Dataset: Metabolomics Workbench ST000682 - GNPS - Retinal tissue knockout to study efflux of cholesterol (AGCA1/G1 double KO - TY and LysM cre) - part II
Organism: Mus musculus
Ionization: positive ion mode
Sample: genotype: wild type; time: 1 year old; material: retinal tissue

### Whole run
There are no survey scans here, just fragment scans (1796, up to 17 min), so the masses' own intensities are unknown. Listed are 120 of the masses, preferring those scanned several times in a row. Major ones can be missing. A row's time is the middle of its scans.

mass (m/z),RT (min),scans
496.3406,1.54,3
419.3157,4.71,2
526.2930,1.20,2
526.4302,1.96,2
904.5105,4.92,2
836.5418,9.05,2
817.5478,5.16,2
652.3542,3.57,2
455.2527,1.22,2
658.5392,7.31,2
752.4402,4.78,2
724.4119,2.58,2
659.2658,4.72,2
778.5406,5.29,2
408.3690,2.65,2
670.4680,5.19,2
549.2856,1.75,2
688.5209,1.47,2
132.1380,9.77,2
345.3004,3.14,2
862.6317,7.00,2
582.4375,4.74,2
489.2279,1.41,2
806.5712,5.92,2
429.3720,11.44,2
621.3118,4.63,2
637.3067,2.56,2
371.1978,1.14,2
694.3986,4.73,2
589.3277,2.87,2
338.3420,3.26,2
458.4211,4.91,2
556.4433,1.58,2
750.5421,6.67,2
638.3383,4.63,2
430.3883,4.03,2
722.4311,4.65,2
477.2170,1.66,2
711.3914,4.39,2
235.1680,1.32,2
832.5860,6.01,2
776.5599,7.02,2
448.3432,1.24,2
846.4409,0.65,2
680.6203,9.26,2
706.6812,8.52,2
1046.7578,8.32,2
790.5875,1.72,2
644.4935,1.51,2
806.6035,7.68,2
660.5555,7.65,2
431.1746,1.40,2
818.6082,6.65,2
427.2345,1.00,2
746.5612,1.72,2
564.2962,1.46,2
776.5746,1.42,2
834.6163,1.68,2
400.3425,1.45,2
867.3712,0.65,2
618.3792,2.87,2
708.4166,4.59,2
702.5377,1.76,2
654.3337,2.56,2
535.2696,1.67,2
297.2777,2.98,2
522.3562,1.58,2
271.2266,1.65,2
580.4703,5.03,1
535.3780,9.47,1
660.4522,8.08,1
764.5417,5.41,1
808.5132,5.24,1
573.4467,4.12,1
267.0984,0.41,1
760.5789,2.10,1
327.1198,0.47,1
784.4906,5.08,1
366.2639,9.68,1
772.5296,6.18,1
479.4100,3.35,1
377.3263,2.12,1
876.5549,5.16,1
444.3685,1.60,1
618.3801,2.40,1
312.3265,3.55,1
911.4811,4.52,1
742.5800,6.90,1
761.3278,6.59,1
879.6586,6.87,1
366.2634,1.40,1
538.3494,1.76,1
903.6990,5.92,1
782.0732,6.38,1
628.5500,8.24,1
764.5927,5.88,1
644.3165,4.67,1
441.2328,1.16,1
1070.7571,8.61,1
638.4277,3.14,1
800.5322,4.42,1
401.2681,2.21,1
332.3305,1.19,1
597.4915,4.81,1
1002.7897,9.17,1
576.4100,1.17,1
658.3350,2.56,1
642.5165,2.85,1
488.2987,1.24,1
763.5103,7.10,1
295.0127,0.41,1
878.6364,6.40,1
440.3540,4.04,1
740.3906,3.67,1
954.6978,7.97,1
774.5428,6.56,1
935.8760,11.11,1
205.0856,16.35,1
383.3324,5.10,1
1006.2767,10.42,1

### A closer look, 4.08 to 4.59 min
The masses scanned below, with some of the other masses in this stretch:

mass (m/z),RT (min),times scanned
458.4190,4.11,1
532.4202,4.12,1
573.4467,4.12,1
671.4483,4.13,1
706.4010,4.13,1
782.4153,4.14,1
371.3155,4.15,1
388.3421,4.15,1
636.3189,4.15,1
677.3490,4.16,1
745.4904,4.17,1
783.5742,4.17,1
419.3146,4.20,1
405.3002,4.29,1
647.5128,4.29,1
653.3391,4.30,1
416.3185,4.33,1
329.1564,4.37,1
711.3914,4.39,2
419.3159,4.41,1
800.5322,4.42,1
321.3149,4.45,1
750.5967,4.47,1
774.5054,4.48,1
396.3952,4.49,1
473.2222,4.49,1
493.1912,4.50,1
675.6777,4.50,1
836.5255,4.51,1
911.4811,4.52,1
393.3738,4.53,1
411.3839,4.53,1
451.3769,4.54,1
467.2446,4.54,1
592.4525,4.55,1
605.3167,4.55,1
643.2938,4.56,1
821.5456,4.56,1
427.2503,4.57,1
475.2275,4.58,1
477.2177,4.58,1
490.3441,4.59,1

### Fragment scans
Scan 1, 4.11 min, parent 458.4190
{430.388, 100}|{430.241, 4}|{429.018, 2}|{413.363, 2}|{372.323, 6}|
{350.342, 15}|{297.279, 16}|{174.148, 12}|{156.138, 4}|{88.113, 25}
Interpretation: Ion formula probably C27H56NO4+. This scan alone may not settle the call. Estimated probability 0.72.
Peak assignments:
m/z 156.138 C9H18NO+
m/z 297.279 C19H37O2+ (loss of C8H19NO2)
m/z 430.388 C25H52NO4+ (loss of C2H4)

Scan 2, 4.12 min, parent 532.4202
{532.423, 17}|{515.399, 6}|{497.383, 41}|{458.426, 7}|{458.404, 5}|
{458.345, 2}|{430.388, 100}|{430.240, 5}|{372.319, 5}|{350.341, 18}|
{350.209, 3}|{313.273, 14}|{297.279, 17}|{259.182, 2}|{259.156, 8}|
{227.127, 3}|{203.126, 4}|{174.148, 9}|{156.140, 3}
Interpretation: Ion formula probably C29H58NO7+. Estimated probability 0.89. Likely class: Glycerolipids. This scan alone may not settle the call.
Peak assignments:
m/z 174.148 C9H20NO2+
m/z 297.279 C19H37O2+
m/z 313.273 C19H37O3+
m/z 350.341 C23H44NO+ (loss of C6H14O6)
m/z 430.388 C25H52NO4+ (loss of C4H6O3)
m/z 497.383 C29H53O6+ (loss of H2O + NH3)
m/z 532.423 C29H58NO7+ (precursor)

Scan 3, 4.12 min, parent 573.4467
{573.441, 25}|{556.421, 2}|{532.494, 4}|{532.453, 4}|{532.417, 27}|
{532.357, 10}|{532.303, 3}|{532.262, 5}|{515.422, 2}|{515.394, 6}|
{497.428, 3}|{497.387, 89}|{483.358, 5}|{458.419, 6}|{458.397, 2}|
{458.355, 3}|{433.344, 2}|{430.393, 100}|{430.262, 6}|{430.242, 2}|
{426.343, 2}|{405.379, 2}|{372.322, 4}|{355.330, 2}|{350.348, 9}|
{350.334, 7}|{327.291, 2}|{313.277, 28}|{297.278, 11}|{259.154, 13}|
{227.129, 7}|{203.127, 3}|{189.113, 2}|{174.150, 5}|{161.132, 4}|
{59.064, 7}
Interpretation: Candidate ion formulas, none certain: C31H61N2O7+, score 0.60. Under C31H61N2O7+: assigned product ions: 515.394 C29H55O7+, 497.387 C29H53O6+, 458.419 C27H56NO4+, 297.278 C19H37O2+, 259.154 C13H23O5+, 227.129 C12H19O4+, 174.150 C9H20NO2+. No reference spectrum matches.

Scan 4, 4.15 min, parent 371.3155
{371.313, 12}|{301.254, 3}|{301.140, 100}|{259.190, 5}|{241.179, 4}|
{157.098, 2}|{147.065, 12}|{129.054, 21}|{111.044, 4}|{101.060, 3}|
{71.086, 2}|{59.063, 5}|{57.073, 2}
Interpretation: The ion is C22H43O4+. This scan alone may not settle the call. Some main peaks are unassigned, so the spectrum may be mixed.

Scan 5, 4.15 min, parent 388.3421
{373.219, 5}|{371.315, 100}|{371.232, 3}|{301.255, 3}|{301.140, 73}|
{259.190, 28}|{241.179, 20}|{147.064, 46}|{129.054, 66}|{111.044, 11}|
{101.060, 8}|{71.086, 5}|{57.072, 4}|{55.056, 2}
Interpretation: C22H46NO4+; most likely C22H42O4 as [M+NH4]+. No structure assigned. Estimated probability 0.99. Likely class: Fatty Acyls.
Ranked candidates for C22H42O4 [M+NH4]+:
Di(2-ethylhexyl) adipate, CCCCC(CC)COC(=O)CCCCC(=O)OCC(CC)CCCC: 0.47
Dioctyl adipate, CCCCCCCCOC(=O)CCCCC(=O)OCCCCCCCC: 0.25
not listed: 0.28
Peak assignments:
m/z 71.086 C5H11+
m/z 101.060 C5H9O2+
m/z 111.044 C6H7O2+
m/z 129.054 C6H9O3+
m/z 259.190 C14H27O4+ (loss of C8H19N)
m/z 371.315 C22H43O4+ (loss of NH3)

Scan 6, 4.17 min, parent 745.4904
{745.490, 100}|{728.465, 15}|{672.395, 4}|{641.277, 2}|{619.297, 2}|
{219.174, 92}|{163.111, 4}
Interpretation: [M+NH4]+ of C44H61N3O6; best candidate, uncertain: CC(C)(C)c1cc(Cn2c(=O)n(Cc3cc(C(C)(C)C)c(O)c(C(C)(C)C)c3)c(=O)n(Cc3cc(C(C)(C)C)c(O)c(C(C)(C)C)c3)c2=O)ccc1O. Estimated probability 0.67. Likely class: Benzene and substituted derivatives.
Ranked candidates for C44H61N3O6 [M+NH4]+:
CC(C)(C)c1cc(Cn2c(=O)n(Cc3cc(C(C)(C)C)c(O)c(C(C)(C)C)c3)c(=O)n(Cc3cc(C(C)(C)C)c(O)c(C(C)(C)C)c3)c2=O)ccc1O: 0.67
not listed: 0.33
Peak assignments:
m/z 219.174 C15H23O+
m/z 728.465 C44H62N3O6+ (loss of NH3)
m/z 745.490 C44H65N4O6+ (precursor)

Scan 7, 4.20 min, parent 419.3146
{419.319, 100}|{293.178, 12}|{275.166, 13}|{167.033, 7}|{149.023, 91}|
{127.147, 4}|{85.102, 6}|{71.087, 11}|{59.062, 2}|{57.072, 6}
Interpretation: Low-mass fragments fit 85.102 C6H13+. Candidate ion formulas, none certain: C26H43O4+, score 0.49. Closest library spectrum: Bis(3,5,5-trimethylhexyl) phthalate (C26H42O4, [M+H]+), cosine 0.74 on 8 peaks; too weak to name it.

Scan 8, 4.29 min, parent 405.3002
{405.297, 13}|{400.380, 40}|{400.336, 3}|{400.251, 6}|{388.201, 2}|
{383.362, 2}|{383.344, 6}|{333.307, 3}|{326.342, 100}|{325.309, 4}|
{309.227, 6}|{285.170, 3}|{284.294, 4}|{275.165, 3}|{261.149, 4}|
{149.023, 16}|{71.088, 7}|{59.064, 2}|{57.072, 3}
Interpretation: The ion is C25H41O4+. This scan alone may not settle the call. Some main peaks are unassigned, so the spectrum may be mixed.

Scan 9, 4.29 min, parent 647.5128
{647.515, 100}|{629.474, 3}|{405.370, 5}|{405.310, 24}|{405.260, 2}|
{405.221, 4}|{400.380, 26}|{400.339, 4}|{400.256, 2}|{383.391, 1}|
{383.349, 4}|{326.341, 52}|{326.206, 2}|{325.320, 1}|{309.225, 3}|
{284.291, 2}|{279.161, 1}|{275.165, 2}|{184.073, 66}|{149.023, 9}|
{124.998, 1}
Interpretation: Fragments are those of a sphingomyelin. Mass fits SM 30:1;O2, C35H71N2O6P, as [M+H]+.
Peak assignments:
m/z 149.023 C8H5O3+
m/z 184.073 C5H15NO4P+
m/z 326.341 C21H44NO+
m/z 400.380 C24H50NO3+
m/z 647.515 C35H72N2O6P+ (precursor)

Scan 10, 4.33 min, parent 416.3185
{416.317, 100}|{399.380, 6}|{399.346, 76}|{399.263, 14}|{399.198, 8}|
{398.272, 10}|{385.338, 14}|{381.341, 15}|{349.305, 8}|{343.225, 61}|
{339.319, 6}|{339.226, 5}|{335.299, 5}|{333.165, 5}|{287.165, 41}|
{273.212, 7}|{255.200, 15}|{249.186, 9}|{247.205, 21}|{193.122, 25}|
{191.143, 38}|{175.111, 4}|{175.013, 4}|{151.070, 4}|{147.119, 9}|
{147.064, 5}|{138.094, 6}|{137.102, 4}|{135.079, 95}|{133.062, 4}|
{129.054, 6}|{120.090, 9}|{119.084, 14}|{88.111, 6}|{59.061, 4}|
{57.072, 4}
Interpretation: Ion formula probably C26H42NO3+. This scan alone may not settle the call.

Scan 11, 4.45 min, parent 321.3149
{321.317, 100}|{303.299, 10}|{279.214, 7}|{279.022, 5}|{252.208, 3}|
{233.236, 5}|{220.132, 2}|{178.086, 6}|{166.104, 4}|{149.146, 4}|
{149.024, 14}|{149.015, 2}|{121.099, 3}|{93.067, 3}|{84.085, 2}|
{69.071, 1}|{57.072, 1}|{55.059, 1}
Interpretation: Ion formula probably C22H41O+. This scan alone may not settle the call.

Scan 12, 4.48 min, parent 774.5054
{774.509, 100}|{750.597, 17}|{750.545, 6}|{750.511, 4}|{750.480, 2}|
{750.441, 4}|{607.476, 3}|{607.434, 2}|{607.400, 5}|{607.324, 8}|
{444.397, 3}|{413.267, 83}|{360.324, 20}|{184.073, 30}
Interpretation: Probably PC 36:8, C44H72NO8P, as [M+H]+. Estimated probability 0.71.
Peak assignments:
m/z 184.073 C5H15NO4P+
m/z 774.509 C44H73NO8P+ (precursor)

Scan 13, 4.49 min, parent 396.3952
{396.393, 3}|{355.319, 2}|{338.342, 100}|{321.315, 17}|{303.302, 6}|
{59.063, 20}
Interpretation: Ion formula probably C24H50N3O+. Another ion of the same compound would help confirm this. Estimated probability 0.51.
Peak assignments:
m/z 321.315 C22H41O+ (loss of C2H9N3)
m/z 338.342 C22H44NO+ (loss of C2H6N2)
m/z 396.393 C24H50N3O+ (precursor)

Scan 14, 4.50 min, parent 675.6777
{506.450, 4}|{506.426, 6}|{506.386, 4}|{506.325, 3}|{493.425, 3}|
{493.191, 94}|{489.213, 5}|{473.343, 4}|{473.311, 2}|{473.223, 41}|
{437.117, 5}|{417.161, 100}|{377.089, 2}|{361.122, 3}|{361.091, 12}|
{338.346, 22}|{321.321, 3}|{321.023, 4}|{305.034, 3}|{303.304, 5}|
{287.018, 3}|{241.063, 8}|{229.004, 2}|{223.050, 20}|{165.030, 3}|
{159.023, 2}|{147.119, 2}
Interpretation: The ion is C44H87N2O2+. This scan alone may not settle the call. Some main peaks are unassigned, so the spectrum may be mixed.

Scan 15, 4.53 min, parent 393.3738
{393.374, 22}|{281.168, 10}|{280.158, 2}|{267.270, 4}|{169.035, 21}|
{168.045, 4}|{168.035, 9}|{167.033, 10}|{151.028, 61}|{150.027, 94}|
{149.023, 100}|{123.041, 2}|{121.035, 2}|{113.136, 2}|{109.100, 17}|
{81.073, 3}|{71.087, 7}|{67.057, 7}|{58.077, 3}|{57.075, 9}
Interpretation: The ion is C26H49O2+. Another ion of the same compound would help confirm this. Some main peaks are unassigned, so the spectrum may be mixed.

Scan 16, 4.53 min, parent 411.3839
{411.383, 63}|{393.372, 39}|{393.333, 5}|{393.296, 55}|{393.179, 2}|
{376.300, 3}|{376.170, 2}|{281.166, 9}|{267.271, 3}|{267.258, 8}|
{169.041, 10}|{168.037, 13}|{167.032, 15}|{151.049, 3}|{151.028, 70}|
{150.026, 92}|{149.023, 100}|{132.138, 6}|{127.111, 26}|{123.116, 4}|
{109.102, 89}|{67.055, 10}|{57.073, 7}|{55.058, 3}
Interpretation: C26H51O3+; most likely C26H50O3 as [M+H]+. No structure assigned.

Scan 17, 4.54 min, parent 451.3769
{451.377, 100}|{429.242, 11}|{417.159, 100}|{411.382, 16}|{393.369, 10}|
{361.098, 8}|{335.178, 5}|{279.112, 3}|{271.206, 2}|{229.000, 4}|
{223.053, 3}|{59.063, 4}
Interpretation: Ion formula probably C28H51O4+. Possibly formed in the source.

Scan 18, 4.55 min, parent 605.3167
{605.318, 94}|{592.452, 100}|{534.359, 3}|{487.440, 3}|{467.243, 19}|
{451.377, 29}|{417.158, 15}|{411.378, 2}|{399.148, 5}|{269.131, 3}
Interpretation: Ion formula probably C33H51O6P2+. This scan alone may not settle the call.

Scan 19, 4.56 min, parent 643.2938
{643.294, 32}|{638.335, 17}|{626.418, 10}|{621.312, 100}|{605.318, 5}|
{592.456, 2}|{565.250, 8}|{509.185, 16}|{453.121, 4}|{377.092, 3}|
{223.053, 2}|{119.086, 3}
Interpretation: C33H50NaO7P2+; most likely C33H50O7P2 as [M+Na]+. No structure assigned. Some main peaks are unassigned, so the spectrum may be mixed.

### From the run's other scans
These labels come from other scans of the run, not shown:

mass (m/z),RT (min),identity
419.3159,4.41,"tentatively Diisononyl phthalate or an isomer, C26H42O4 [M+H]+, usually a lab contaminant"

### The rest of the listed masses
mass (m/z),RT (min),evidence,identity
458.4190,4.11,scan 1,tentatively C27H56NO4+
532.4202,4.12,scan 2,tentatively C29H58NO7+
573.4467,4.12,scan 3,unknown
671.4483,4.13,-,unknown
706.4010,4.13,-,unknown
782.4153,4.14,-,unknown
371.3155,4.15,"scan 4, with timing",probably [M+H]+ of the molecule that gives 388.3421 (C22H42O4)
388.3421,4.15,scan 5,probably C22H42O4 [M+NH4]+
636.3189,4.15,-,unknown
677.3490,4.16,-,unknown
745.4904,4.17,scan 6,"tentatively CC(C)(C)c1cc(Cn2c(=O)n(Cc3cc(C(C)(C)C)c(O)c(C(C)(C)C)c3)c(=O)n(Cc3cc(C(C)(C)C)c(O)c(C(C)(C)C)c3)c2=O)ccc1O, C44H61N3O6 [M+NH4]+, usually a lab contaminant"
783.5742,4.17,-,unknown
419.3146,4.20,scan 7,unknown
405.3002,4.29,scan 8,probably C25H41O4+ (the spectrum may be mixed)
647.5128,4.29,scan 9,"SM 30:1;O2, C35H71N2O6P [M+H]+"
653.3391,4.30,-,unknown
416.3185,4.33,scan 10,tentatively C26H42NO3+
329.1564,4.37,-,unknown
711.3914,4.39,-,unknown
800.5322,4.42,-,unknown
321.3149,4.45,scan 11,tentatively C22H41O+
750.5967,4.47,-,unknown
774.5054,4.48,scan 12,"likely PC 36:8, C44H72NO8P [M+H]+"
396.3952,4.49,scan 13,tentatively C24H50N3O+
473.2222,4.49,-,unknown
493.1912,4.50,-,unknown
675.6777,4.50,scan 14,probably C44H87N2O2+ (the spectrum may be mixed)
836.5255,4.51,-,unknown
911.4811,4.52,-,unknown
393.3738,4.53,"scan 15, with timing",probably [M+H-H2O]+ of the molecule that gives 411.3839 (C26H50O3)
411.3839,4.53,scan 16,probably C26H50O3 [M+H]+
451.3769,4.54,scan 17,tentatively C28H51O4+
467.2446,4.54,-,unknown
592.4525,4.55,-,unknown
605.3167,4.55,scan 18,tentatively C33H51O6P2+
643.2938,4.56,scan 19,probably C33H50O7P2 [M+Na]+ (the spectrum may be mixed)
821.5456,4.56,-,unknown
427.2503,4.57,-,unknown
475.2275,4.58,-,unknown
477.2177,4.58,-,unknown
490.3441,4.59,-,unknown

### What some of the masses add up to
- At 4.15 min, 2 masses probably come from one molecule, C22H42O4: 388.3421 [M+NH4]+ and 371.3155 [M+H]+.
- At 4.53 min, 2 masses probably come from one molecule, C26H50O3: 411.3839 [M+H]+ and 393.3738 [M+H-H2O]+.